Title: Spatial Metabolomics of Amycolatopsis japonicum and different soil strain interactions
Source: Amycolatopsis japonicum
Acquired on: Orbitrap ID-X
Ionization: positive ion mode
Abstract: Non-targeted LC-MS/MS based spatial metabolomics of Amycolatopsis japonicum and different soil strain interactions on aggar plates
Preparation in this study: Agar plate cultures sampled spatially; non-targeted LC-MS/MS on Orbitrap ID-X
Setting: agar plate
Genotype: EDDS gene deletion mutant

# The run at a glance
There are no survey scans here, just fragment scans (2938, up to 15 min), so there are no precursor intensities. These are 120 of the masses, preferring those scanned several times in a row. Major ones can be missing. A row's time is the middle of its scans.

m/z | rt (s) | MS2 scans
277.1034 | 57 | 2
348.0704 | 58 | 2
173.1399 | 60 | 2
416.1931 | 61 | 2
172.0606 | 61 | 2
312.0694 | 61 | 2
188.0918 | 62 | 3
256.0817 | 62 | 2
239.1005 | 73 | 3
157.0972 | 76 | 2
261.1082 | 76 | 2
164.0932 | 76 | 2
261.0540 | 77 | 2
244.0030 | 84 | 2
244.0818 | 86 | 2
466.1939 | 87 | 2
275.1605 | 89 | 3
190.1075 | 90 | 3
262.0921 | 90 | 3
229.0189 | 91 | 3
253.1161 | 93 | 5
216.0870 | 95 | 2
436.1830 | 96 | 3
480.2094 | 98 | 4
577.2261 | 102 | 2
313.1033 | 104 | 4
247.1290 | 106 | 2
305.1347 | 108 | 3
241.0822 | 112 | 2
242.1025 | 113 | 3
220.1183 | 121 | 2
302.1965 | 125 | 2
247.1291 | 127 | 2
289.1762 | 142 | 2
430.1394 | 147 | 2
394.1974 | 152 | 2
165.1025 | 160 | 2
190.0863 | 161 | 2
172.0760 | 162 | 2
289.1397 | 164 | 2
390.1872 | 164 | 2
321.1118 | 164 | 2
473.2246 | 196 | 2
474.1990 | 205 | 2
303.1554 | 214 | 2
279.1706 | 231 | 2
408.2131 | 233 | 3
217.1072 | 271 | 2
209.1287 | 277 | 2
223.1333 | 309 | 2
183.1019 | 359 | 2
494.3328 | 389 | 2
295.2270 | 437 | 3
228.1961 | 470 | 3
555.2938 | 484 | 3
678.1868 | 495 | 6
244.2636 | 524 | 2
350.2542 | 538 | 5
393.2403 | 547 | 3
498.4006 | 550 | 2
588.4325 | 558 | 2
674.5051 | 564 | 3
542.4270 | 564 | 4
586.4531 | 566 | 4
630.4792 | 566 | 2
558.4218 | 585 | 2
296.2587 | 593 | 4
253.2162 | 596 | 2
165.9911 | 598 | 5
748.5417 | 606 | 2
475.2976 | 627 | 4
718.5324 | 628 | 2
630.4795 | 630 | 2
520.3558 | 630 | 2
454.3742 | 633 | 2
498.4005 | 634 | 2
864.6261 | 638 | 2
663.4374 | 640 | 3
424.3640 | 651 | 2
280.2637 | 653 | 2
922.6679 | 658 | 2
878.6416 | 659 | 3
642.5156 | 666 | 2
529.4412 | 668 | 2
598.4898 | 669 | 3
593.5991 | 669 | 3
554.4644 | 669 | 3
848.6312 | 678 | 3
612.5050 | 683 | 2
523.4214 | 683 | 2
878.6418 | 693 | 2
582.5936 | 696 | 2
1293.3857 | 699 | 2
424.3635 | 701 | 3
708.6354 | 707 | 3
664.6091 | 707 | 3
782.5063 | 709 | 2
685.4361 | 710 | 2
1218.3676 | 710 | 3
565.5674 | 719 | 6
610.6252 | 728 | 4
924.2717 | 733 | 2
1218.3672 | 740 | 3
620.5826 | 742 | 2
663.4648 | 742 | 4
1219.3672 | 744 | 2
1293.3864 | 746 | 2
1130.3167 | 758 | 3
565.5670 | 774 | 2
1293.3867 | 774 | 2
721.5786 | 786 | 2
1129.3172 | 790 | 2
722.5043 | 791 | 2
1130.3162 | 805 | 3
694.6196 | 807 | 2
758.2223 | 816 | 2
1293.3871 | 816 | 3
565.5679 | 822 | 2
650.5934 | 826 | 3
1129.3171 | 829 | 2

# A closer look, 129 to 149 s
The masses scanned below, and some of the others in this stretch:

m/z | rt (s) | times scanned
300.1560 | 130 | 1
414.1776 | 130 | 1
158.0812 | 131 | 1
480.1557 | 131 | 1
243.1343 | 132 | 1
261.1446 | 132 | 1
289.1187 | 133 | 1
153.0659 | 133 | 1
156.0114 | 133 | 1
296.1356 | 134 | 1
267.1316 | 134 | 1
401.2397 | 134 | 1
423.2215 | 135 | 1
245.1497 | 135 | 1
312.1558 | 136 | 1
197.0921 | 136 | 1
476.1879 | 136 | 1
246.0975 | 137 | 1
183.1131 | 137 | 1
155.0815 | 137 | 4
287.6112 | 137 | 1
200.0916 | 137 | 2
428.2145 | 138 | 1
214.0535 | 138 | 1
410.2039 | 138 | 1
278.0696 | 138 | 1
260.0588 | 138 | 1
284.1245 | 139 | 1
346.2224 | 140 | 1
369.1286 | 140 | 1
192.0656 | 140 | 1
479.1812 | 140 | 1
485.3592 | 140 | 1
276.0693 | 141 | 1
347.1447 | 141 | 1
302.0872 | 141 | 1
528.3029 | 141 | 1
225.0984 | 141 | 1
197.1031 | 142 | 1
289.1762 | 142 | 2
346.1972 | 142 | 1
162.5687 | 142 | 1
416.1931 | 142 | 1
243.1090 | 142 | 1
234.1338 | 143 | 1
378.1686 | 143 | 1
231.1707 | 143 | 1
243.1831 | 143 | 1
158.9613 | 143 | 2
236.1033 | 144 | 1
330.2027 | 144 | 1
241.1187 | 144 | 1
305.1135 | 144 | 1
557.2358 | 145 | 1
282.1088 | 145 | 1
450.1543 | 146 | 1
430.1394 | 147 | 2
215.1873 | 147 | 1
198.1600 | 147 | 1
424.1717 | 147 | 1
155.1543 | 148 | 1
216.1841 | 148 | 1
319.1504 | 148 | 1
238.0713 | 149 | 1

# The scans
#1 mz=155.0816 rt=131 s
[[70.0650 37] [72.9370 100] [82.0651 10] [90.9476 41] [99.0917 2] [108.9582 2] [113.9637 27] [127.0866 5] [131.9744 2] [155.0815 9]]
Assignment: Ion formula probably C7H11N2O2+. Much of the strong signal is not assigned to this ion.

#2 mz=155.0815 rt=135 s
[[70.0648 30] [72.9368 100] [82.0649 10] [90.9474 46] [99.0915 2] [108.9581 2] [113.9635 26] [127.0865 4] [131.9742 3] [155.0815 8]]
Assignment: Ion formula probably C7H11N2O2+. Much of the strong signal is not assigned to this ion.

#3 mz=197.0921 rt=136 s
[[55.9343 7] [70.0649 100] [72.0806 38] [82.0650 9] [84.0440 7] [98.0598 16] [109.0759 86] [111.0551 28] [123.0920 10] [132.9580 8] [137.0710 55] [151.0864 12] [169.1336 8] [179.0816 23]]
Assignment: The ion is C9H13N2O3+.
Fragment ions:
- m/z 179.0816 C9H11N2O2+ (H2O lost)
- m/z 151.0864 C8H11N2O+ (CH2O2 lost)
- m/z 137.0710 C7H9N2O+ (C2H4O2 lost)
- m/z 123.0920 C7H11N2+ (C2H2O3 lost)
- m/z 111.0551 C5H7N2O+ (C4H6O2 lost)
- m/z 109.0759 C6H9N2+ (C3H4O3 lost)
- m/z 98.0598 C5H8NO+ (C4H5NO2 lost)
- m/z 84.0440 C4H6NO+
- m/z 82.0650 C5H8N+
- m/z 72.0806 C4H10N+
- m/z 70.0649 C4H8N+

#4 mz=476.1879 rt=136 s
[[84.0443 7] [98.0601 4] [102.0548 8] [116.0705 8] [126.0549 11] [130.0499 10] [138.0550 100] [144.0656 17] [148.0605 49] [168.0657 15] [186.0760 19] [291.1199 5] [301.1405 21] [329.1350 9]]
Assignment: Level 2: (anNAM)-Ae | C19H29N3O11 | [M+H]+ | CC(=O)NC1C2OCC(O2)C(O)C1OC(C)C(=O)NC(C)C(=O)NC(CCC(=O)O)C(=O)O. Compound class: Organic acids and derivatives / Carboxylic acids and derivatives.
Fragment ions:
- m/z 329.1350 C14H21N2O7+ from *C(=O)C(C)NC(=O)C(C)OC1C(O)C2COC(O2)C1NC(C)=O
- m/z 186.0760 C8H12NO4+ from *C1C(O)C2COC(O2)C1NC(C)=O
- m/z 168.0657 C8H10NO3+
- m/z 148.0605 C5H10NO4+ from *NC(CCC(=O)O)C(=O)O
- m/z 144.0656 C6H10NO3+
- m/z 138.0550 C7H8NO2+
- m/z 130.0499 C5H8NO3+
- m/z 126.0549 C6H8NO2+
- m/z 116.0705 C5H10NO2+
- m/z 102.0548 C4H8NO2+
- m/z 98.0601 C5H8NO+

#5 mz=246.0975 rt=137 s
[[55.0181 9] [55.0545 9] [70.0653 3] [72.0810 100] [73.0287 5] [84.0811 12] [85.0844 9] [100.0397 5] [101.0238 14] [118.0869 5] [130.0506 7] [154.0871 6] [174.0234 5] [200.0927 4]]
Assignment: Likely formula C10H15NO6 ([M+H]+, ion C10H16NO6+). Likely class: Carboxylic acids and derivatives.
Candidates for C10H15NO6 [M+H]+, with the chance of each:
- 7% CC(C)C(NC(=O)CCC(=O)C(=O)O)C(=O)O (in silico)
- 4% 2-formamido-3-oxo-2-propan-2-ylhexanedioic acid, CC(C)C(NC=O)(C(=O)O)C(=O)CCC(=O)O
- 3% CC(C)C(NC(=O)C(=O)CCC(=O)O)C(=O)O (in silico)
- 86% none of these
Fragment ions:
- m/z 130.0506 C5H8NO3+
- m/z 118.0869 C5H12NO2+
- m/z 101.0238 C4H5O3+
- m/z 100.0397 C4H6NO2+
- m/z 84.0811 C5H10N+
- m/z 73.0287 C3H5O2+
- m/z 72.0810 C4H10N+
- m/z 55.0545 C4H7+
- m/z 55.0181 C3H3O+

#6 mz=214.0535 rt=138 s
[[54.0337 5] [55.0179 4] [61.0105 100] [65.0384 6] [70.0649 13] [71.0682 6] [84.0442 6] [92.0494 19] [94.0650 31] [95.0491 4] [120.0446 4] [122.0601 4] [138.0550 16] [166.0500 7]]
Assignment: The ion is C9H12NO3S+.
Fragment ions:
- m/z 166.0500 C8H8NO3+ (CH4S lost)
- m/z 138.0550 C7H8NO2+ (C2H4OS lost)
- m/z 94.0650 C6H8N+
- m/z 92.0494 C6H6N+
- m/z 84.0442 C4H6NO+
- m/z 70.0649 C4H8N+
- m/z 65.0384 C5H5+
- m/z 61.0105 C2H5S+
- m/z 55.0179 C3H3O+
- m/z 54.0337 C3H4N+

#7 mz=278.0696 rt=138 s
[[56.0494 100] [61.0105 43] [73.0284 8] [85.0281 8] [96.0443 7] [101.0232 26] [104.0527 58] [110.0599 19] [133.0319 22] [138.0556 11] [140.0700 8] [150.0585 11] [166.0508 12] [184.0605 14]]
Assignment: Likely formula C10H15NO6S ([M+H]+, ion C10H16NO6S+). Likely class: Carboxylic acids and derivatives.
Candidates for C10H15NO6S [M+H]+, with the chance of each:
- 11% CSCCC(NC(=O)CCC(=O)C(=O)O)C(=O)O (in silico)
- 5% CSCCC(NC(=O)C(=O)CCC(=O)O)C(=O)O (in silico)
- 84% none of these
Fragment ions:
- m/z 184.0605 C8H10NO4+ (C2H6O2S lost)
- m/z 150.0585 C5H12NO2S+
- m/z 140.0700 C7H10NO2+
- m/z 138.0556 C7H8NO2+
- m/z 133.0319 C5H9O2S+
- m/z 110.0599 C6H8NO+
- m/z 104.0527 C4H10NS+
- m/z 101.0232 C4H5O3+
- m/z 96.0443 C5H6NO+
- m/z 85.0281 C4H5O2+
- m/z 73.0284 C3H5O2+
- m/z 61.0105 C2H5S+
- m/z 56.0494 C3H6N+

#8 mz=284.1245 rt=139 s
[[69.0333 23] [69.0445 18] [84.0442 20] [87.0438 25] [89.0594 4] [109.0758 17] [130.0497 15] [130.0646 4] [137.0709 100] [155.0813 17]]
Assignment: The ion is C12H18N3O5+.
Fragment ions:
- m/z 155.0813 C7H11N2O2+
- m/z 137.0709 C7H9N2O+
- m/z 130.0497 C5H8NO3+
- m/z 109.0758 C6H9N2+
- m/z 87.0438 C4H7O2+
- m/z 84.0442 C4H6NO+
- m/z 69.0445 C3H5N2+
- m/z 69.0333 C4H5O+

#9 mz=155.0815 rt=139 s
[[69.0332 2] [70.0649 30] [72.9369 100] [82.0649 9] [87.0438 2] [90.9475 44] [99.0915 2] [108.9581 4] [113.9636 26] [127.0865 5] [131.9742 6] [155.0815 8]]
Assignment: Ion formula probably C7H11N2O2+. Much of the strong signal is not assigned to this ion.

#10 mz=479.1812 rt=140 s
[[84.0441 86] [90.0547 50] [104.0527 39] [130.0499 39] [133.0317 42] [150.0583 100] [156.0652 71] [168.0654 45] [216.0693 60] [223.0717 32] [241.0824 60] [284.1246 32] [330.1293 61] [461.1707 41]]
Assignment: Likely formula C18H30N4O9S ([M+H]+, ion C18H31N4O9S+).
Candidates for C18H30N4O9S [M+H]+, with the chance of each:
- 8% CSCCC(NC(=O)CCC(NC(=O)C(N)CCC(=O)NC(C)C(=O)O)C(=O)O)C(=O)O (in silico)
- 5% CSCCC(NC(=O)CCC(N)C(=O)NC(CCC(=O)NC(C)C(=O)O)C(=O)O)C(=O)O (in silico)
- 87% none of these
Fragment ions:
- m/z 461.1707 C18H29N4O8S+ (H2O lost)
- m/z 330.1293 C13H20N3O7+
- m/z 284.1246 C12H18N3O5+
- m/z 241.0824 C10H13N2O5+
- m/z 223.0717 C10H11N2O4+
- m/z 216.0693 C9H14NO3S+
- m/z 168.0654 C8H10NO3+
- m/z 156.0652 C7H10NO3+
- m/z 150.0583 C5H12NO2S+
- m/z 133.0317 C5H9O2S+
- m/z 130.0499 C5H8NO3+
- m/z 104.0527 C4H10NS+
- m/z 90.0547 C3H8NO2+
- m/z 84.0441 C4H6NO+

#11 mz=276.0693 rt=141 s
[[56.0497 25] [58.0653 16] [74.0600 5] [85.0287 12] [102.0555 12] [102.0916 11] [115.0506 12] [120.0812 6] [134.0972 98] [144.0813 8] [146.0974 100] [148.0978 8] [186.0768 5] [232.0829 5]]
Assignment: By mass alone: 120.0812 C8H10N+, 115.0506 C4H7N2O2+, 102.0555 C4H8NO2+, 85.0287 C4H5O2+, 74.0600 C3H8NO+, 58.0653 C3H8N+, 56.0497 C3H6N+. No formula scored well. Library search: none.

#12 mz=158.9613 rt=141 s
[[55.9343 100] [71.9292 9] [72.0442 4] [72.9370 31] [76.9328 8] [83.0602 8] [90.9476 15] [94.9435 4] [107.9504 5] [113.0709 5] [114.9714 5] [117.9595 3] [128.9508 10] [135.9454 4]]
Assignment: Reads as salt cluster ion.

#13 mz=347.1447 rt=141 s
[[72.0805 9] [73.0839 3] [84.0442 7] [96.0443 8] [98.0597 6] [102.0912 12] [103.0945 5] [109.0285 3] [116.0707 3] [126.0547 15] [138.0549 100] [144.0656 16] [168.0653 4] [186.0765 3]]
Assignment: [M+H-H2O]+ of C14H24N2O9; probably (NAM)-A, CC(=O)NC1C(O)OC(CO)C(O)C1OC(C)C(=O)NC(C)C(=O)O or a near isomer. Likely class: Organooxygen compounds.
Candidates for C14H24N2O9 [M+H-H2O]+, with the chance of each:
- 50% (NAM)-A, CC(=O)NC1C(O)OC(CO)C(O)C1OC(C)C(=O)NC(C)C(=O)O
- 50% none of these
Fragment ions:
- m/z 168.0653 C8H10NO3+
- m/z 144.0656 C6H10NO3+
- m/z 138.0549 C7H8NO2+
- m/z 126.0547 C6H8NO2+
- m/z 102.0912 C5H12NO+
- m/z 98.0597 C5H8NO+
- m/z 96.0443 C5H6NO+
- m/z 84.0442 C4H6NO+
- m/z 72.0805 C4H10N+

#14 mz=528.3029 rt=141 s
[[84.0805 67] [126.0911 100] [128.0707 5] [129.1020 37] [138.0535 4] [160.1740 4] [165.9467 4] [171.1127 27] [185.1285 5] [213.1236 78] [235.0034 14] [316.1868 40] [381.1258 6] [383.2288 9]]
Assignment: Ion formula probably C24H42N5O8+.
Fragment ions:
- m/z 383.2288 C18H31N4O5+
- m/z 316.1868 C14H26N3O5+
- m/z 213.1236 C10H17N2O3+
- m/z 185.1285 C9H17N2O2+
- m/z 171.1127 C8H15N2O2+
- m/z 129.1020 C6H13N2O+
- m/z 128.0707 C6H10NO2+
- m/z 126.0911 C7H12NO+
- m/z 84.0805 C5H10N+

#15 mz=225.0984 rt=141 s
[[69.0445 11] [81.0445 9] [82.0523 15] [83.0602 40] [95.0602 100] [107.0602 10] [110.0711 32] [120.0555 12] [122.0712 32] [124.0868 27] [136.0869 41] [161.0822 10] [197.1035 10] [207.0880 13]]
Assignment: Likely formula C9H12N4O3 ([M+H]+, ion C9H13N4O3+). Likely class: Carboxylic acids and derivatives.
Fragment ions:
- m/z 207.0880 C9H11N4O2+ (H2O lost)
- m/z 197.1035 C8H13N4O2+ (CO lost)
- m/z 161.0822 C8H9N4+ (CH2O2 + H2O lost)
- m/z 136.0869 C7H10N3+ (C2H3NO3 lost)
- m/z 124.0868 C6H10N3+
- m/z 122.0712 C6H8N3+
- m/z 120.0555 C6H6N3+
- m/z 110.0711 C5H8N3+
- m/z 107.0602 C6H7N2+
- m/z 95.0602 C5H7N2+
- m/z 83.0602 C4H7N2+
- m/z 81.0445 C4H5N2+
- m/z 69.0445 C3H5N2+

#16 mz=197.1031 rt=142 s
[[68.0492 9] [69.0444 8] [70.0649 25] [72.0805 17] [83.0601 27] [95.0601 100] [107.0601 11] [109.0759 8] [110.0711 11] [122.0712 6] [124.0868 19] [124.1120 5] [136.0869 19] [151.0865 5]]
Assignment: Ion formula probably C8H13N4O2+. This ion alone may not settle the call.
Fragment ions:
- m/z 136.0869 C7H10N3+ (CH3NO2 lost)
- m/z 124.0868 C6H10N3+ (C2H3NO2 lost)
- m/z 122.0712 C6H8N3+ (C2H5NO2 lost)
- m/z 110.0711 C5H8N3+ (C3H5NO2 lost)
- m/z 109.0759 C6H9N2+ (C2H4N2O2 lost)
- m/z 107.0601 C6H7N2+ (C2H6N2O2 lost)
- m/z 95.0601 C5H7N2+
- m/z 83.0601 C4H7N2+
- m/z 72.0805 C4H10N+
- m/z 70.0649 C4H8N+
- m/z 69.0444 C3H5N2+
- m/z 68.0492 C4H6N+

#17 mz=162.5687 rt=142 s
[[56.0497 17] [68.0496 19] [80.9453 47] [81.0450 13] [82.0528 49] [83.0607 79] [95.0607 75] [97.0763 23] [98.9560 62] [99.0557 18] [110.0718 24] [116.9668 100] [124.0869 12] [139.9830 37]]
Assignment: No formula scored well. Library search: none.

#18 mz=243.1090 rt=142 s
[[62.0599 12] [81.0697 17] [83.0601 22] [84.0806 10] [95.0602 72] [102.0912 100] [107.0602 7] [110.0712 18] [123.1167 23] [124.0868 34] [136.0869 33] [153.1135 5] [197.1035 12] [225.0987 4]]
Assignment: The ion is C9H15N4O4+. Likely class: Carboxylic acids and derivatives.
Fragment ions:
- m/z 197.1035 C8H13N4O2+ (CH2O2 lost)
- m/z 153.1135 C7H13N4+ (C2H2O4 lost)
- m/z 136.0869 C7H10N3+
- m/z 124.0868 C6H10N3+
- m/z 110.0712 C5H8N3+
- m/z 107.0602 C6H7N2+
- m/z 102.0912 C5H12NO+
- m/z 95.0602 C5H7N2+
- m/z 84.0806 C5H10N+
- m/z 83.0601 C4H7N2+
- m/z 81.0697 C6H9+
- m/z 62.0599 C2H8NO+

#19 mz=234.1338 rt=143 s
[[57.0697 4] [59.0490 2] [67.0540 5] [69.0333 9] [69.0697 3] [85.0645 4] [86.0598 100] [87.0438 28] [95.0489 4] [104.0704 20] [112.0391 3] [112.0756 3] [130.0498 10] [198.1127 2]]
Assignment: Hopantenic acid, C10H19NO5, [M+H]+, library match (level 2). SMILES CC(C)(CO)C(O)C(=O)NCCCC(=O)O.
Fragment ions:
- m/z 198.1127 C10H16NO3+ (2 H2O lost)
- m/z 130.0498 C5H8NO3+ from *C(=O)NCCCC(=O)O
- m/z 112.0756 C6H10NO+
- m/z 112.0391 C5H6NO2+
- m/z 104.0704 C4H10NO2+ from *NCCCC(=O)O
- m/z 95.0489 C6H7O+
- m/z 87.0438 C4H7O2+ from *CCCC(=O)O
- m/z 86.0598 C4H8NO+
- m/z 85.0645 C5H9O+
- m/z 69.0697 C5H9+
- m/z 69.0333 C4H5O+
- m/z 67.0540 C5H7+
- m/z 59.0490 C3H7O+
- m/z 57.0697 C4H9+

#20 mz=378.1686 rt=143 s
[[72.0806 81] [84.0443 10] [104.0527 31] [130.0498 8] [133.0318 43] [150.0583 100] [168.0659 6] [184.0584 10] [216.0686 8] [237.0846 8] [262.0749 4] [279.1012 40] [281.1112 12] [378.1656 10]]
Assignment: Likely formula C15H27N3O6S ([M+H]+, ion C15H28N3O6S+). Likely class: Carboxylic acids and derivatives.
Candidates for C15H27N3O6S [M+H]+, with the chance of each:
- 22% CSCCC(NC(=O)CCC(NC(=O)C(N)C(C)C)C(=O)O)C(=O)O (in silico)
- 78% none of these
Fragment ions:
- m/z 378.1656 C15H28N3O6S+ precursor
- m/z 279.1012 C10H19N2O5S+ (C5H9NO lost)
- m/z 262.0749 C10H16NO5S+
- m/z 216.0686 C9H14NO3S+
- m/z 168.0659 C8H10NO3+
- m/z 150.0583 C5H12NO2S+
- m/z 133.0318 C5H9O2S+
- m/z 130.0498 C5H8NO3+
- m/z 104.0527 C4H10NS+
- m/z 84.0443 C4H6NO+
- m/z 72.0806 C4H10N+

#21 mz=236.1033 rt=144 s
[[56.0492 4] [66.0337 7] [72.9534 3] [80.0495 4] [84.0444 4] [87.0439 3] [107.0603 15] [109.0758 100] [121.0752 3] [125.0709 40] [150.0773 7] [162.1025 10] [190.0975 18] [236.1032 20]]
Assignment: Likely formula C11H13N3O3 ([M+H]+, ion C11H14N3O3+).
Candidates for C11H13N3O3 [M+H]+, with the chance of each:
- 14% Cc1cnc(CN2C(=O)CCC2C(=O)O)cn1 (in silico)
- 3% Cc1nccnc1CN1C(=O)CCC1C(=O)O (in silico)
- 83% none of these
Fragment ions:
- m/z 236.1032 C11H14N3O3+ precursor
- m/z 190.0975 C10H12N3O+ (CH2O2 lost)
- m/z 162.1025 C9H12N3+ (C2H2O3 lost)
- m/z 125.0709 C6H9N2O+
- m/z 109.0758 C6H9N2+
- m/z 107.0603 C6H7N2+
- m/z 80.0495 C5H6N+
- m/z 66.0337 C4H4N+

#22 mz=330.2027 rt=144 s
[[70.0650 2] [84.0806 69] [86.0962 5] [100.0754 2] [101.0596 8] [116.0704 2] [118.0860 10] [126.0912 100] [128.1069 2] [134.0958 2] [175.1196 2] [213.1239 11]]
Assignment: Likely formula C15H27N3O5 ([M+H]+, ion C15H28N3O5+). Likely class: Carboxylic acids and derivatives.
Candidates for C15H27N3O5 [M+H]+, with the chance of each:
- 14% CC(=O)NCCCCC(NC(C)=O)C(=O)NC(C(=O)O)C(C)C (in silico)
- 86% none of these
Fragment ions:
- m/z 213.1239 C10H17N2O3+
- m/z 126.0912 C7H12NO+
- m/z 118.0860 C5H12NO2+
- m/z 101.0596 C5H9O2+
- m/z 86.0962 C5H12N+
- m/z 84.0806 C5H10N+

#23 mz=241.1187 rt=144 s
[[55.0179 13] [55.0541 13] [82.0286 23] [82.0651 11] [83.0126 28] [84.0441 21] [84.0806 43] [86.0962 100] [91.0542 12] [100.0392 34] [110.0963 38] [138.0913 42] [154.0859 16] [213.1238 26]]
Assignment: The ion is C11H17N2O4+.
Fragment ions:
- m/z 213.1238 C10H17N2O3+ (CO lost)
- m/z 154.0859 C8H12NO2+ (C3H5NO2 lost)
- m/z 138.0913 C8H12NO+
- m/z 110.0963 C7H12N+
- m/z 100.0392 C4H6NO2+
- m/z 91.0542 C7H7+
- m/z 86.0962 C5H12N+
- m/z 84.0806 C5H10N+
- m/z 84.0441 C4H6NO+
- m/z 83.0126 C4H3O2+
- m/z 82.0651 C5H8N+
- m/z 82.0286 C4H4NO+
- m/z 55.0541 C4H7+
- m/z 55.0179 C3H3O+

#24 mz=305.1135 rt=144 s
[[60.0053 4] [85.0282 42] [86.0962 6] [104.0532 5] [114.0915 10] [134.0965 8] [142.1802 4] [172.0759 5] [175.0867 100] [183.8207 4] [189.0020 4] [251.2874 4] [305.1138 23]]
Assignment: Ion formula probably C15H17N2O5+. This ion alone may not settle the call.
Fragment ions:
- m/z 305.1138 C15H17N2O5+ precursor
- m/z 175.0867 C10H11N2O+
- m/z 172.0759 C11H10NO+
- m/z 134.0965 C9H12N+
- m/z 114.0915 C6H12NO+
- m/z 86.0962 C5H12N+
- m/z 85.0282 C4H5O2+

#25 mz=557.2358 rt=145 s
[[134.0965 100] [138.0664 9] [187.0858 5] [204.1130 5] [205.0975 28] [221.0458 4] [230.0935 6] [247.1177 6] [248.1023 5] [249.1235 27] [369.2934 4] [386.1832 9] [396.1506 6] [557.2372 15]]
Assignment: By mass alone: 138.0664 C6H8N3O+, 134.0965 C9H12N+. Formula candidates: C26H33N6O8+, score 0.12. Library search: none.

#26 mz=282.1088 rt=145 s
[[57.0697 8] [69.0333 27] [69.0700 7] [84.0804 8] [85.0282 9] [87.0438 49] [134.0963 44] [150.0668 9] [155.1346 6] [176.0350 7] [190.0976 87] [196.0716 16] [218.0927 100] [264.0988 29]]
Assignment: Likely formula C12H15N3O5 ([M+H]+, ion C12H16N3O5+).
Fragment ions:
- m/z 218.0927 C11H12N3O2+ (CH2O2 + H2O lost)
- m/z 196.0716 C8H10N3O3+ (C4H6O2 lost)
- m/z 190.0976 C10H12N3O+ (C2H4O4 lost)
- m/z 176.0350 C9H6NO3+
- m/z 150.0668 C7H8N3O+
- m/z 134.0963 C9H12N+
- m/z 87.0438 C4H7O2+
- m/z 85.0282 C4H5O2+
- m/z 84.0804 C5H10N+
- m/z 69.0700 C5H9+
- m/z 69.0333 C4H5O+
- m/z 57.0697 C4H9+

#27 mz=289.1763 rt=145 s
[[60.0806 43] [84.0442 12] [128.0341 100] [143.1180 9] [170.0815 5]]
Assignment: Ion formula probably C13H25N2O5+.
Fragment ions:
- m/z 170.0815 C8H12NO3+
- m/z 143.1180 C7H15N2O+
- m/z 128.0341 C5H6NO3+
- m/z 84.0442 C4H6NO+
- m/z 60.0806 C3H10N+

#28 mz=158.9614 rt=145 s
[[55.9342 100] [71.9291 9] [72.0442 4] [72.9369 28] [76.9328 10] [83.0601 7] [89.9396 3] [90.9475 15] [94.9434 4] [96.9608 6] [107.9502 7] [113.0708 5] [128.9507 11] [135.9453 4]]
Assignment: Reads as salt cluster ion.

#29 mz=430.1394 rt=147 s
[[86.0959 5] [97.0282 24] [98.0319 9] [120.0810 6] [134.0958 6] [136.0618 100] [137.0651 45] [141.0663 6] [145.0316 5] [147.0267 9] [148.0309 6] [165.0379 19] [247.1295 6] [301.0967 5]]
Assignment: Likely formula C16H23N5O7S ([M+H]+, ion C16H24N5O7S+). This scan alone may not settle the call.
Candidates for C16H23N5O7S [M+H]+, with the chance of each:
- 16% CSCC1OC(n2cnc3c(NC4OC(CO)C(O)C4O)ncnc32)C(O)C1O (in silico)
- 84% none of these
Fragment ions:
- m/z 301.0967 C11H17N4O4S+
- m/z 247.1295 C10H19N2O5+
- m/z 147.0267 C9H7S+
- m/z 145.0316 C6H9O2S+
- m/z 141.0663 C6H9N2O2+
- m/z 136.0618 C5H6N5+
- m/z 134.0958 C9H12N+
- m/z 120.0810 C8H10N+
- m/z 97.0282 C5H5O2+
- m/z 86.0959 C5H12N+

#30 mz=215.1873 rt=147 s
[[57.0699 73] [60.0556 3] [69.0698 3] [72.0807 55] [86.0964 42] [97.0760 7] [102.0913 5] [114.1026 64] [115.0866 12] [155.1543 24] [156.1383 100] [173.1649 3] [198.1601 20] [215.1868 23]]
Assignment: Likely formula C10H22N4O ([M+H]+, ion C10H23N4O+).
Candidates for C10H22N4O [M+H]+, with the chance of each:
- 10% CC(C)CC(=O)NCCCCNC(=N)N (in silico)
- 3% N-[4-(diaminomethylideneamino)butyl]pentanamide, CCCCC(=O)NCCCCNC(=N)N (in silico)
- 87% none of these
Fragment ions:
- m/z 215.1868 C10H23N4O+ precursor
- m/z 198.1601 C10H20N3O+ (NH3 lost)
- m/z 156.1383 C9H18NO+ (CH5N3 lost)
- m/z 155.1543 C9H19N2+ (CH4N2O lost)
- m/z 115.0866 C5H11N2O+
- m/z 114.1026 C5H12N3+
- m/z 102.0913 C5H12NO+
- m/z 97.0760 C5H9N2+
- m/z 86.0964 C5H12N+
- m/z 72.0807 C4H10N+
- m/z 57.0699 C4H9+

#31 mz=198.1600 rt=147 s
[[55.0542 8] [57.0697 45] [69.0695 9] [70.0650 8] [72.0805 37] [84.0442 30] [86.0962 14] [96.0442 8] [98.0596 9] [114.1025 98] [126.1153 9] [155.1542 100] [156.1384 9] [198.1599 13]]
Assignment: Elutes with scan 30, and together they fit one molecule, C10H22N4O, as [M+H]+ there and [M+H-NH3]+ here. The ion is then C10H20N3O+.
Fragment ions:
- m/z 198.1599 C10H20N3O+ precursor
- m/z 156.1384 C9H18NO+ (CH2N2 lost)
- m/z 155.1542 C9H19N2+ (HNCO lost)
- m/z 114.1025 C5H12N3+ (C5H8O lost)
- m/z 98.0596 C5H8NO+
- m/z 96.0442 C5H6NO+
- m/z 86.0962 C5H12N+
- m/z 84.0442 C4H6NO+
- m/z 72.0805 C4H10N+
- m/z 70.0650 C4H8N+
- m/z 69.0695 C5H9+
- m/z 57.0697 C4H9+
- m/z 55.0542 C4H7+

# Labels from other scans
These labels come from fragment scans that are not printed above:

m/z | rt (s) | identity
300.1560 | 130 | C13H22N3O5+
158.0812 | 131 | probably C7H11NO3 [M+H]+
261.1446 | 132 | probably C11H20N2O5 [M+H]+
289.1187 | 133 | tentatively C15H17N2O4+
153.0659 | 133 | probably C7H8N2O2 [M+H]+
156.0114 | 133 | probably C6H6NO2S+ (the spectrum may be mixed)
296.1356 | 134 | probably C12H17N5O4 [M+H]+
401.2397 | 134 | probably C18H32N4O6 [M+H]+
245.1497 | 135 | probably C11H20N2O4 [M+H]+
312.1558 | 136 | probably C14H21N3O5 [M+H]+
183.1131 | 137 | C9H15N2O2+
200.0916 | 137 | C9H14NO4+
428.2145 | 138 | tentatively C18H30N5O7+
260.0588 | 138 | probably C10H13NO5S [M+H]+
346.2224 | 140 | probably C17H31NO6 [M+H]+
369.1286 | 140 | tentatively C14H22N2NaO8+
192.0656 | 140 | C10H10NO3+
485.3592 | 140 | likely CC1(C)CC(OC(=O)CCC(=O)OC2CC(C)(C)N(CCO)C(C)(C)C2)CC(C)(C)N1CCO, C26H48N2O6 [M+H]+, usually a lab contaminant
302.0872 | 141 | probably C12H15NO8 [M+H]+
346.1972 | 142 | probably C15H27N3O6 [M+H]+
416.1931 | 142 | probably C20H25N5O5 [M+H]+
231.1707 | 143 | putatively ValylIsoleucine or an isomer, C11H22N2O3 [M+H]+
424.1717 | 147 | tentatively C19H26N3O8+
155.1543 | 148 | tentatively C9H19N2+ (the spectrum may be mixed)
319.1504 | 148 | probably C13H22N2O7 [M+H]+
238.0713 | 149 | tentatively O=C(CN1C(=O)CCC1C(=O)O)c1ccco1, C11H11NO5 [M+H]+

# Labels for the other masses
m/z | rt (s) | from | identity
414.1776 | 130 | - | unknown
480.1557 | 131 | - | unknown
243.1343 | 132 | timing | probably [M+H-H2O]+ of the molecule that gives 261.1446 (C11H20N2O5)
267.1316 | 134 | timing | probably [M+Na]+ of the molecule that gives 245.1497 (C11H20N2O4)
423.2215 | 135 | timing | probably [M+Na]+ of the molecule that gives 401.2397 (C18H32N4O6)
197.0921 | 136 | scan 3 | C9H13N2O3+
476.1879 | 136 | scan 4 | putatively (anNAM)-Ae, C19H29N3O11 [M+H]+
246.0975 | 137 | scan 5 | probably C10H15NO6 [M+H]+
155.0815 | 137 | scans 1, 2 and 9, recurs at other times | tentatively C7H11N2O2+ (the spectrum may be mixed) (perhaps background, or a peak's tail)
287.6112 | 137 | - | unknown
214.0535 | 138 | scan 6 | C9H12NO3S+
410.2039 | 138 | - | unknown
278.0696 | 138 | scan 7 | probably C10H15NO6S [M+H]+
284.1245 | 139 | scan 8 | C12H18N3O5+
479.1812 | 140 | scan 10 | probably C18H30N4O9S [M+H]+
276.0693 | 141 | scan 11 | unknown
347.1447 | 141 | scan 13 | likely (NAM)-A or an isomer, C14H24N2O9 [M+H-H2O]+
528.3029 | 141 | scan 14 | tentatively C24H42N5O8+
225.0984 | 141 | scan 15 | probably C9H12N4O3 [M+H]+
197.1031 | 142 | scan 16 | tentatively C8H13N4O2+
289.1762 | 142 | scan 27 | tentatively C13H25N2O5+
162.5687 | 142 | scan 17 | unknown
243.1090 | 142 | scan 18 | C9H15N4O4+
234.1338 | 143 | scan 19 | putatively Hopantenic acid, C10H19NO5 [M+H]+
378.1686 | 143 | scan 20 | probably C15H27N3O6S [M+H]+
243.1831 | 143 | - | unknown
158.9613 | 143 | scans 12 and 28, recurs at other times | probably a salt cluster ion (perhaps background, or a peak's tail)
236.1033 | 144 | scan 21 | probably C11H13N3O3 [M+H]+
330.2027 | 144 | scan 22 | probably C15H27N3O5 [M+H]+
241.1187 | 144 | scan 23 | C11H17N2O4+
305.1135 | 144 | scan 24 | tentatively C15H17N2O5+
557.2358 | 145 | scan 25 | unknown
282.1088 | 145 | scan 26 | probably C12H15N3O5 [M+H]+
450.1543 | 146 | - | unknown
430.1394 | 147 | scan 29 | probably C16H23N5O7S [M+H]+
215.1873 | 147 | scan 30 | probably C10H22N4O [M+H]+
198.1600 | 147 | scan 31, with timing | probably [M+H-NH3]+ of the molecule that gives 215.1873 (C10H22N4O)
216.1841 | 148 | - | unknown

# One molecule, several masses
- At 132 s, 2 masses probably come from one molecule, C11H20N2O5: 261.1446 [M+H]+ and 243.1343 [M+H-H2O]+.
- At 134 s, 2 masses probably come from one molecule, C18H32N4O6: 401.2397 [M+H]+ and 423.2215 [M+Na]+.
- At 135 s, 2 masses probably come from one molecule, C11H20N2O4: 245.1497 [M+H]+ and 267.1316 [M+Na]+.
- At 147 s, 2 masses probably come from one molecule, C10H22N4O: 215.1873 [M+H]+ and 198.1600 [M+H-NH3]+.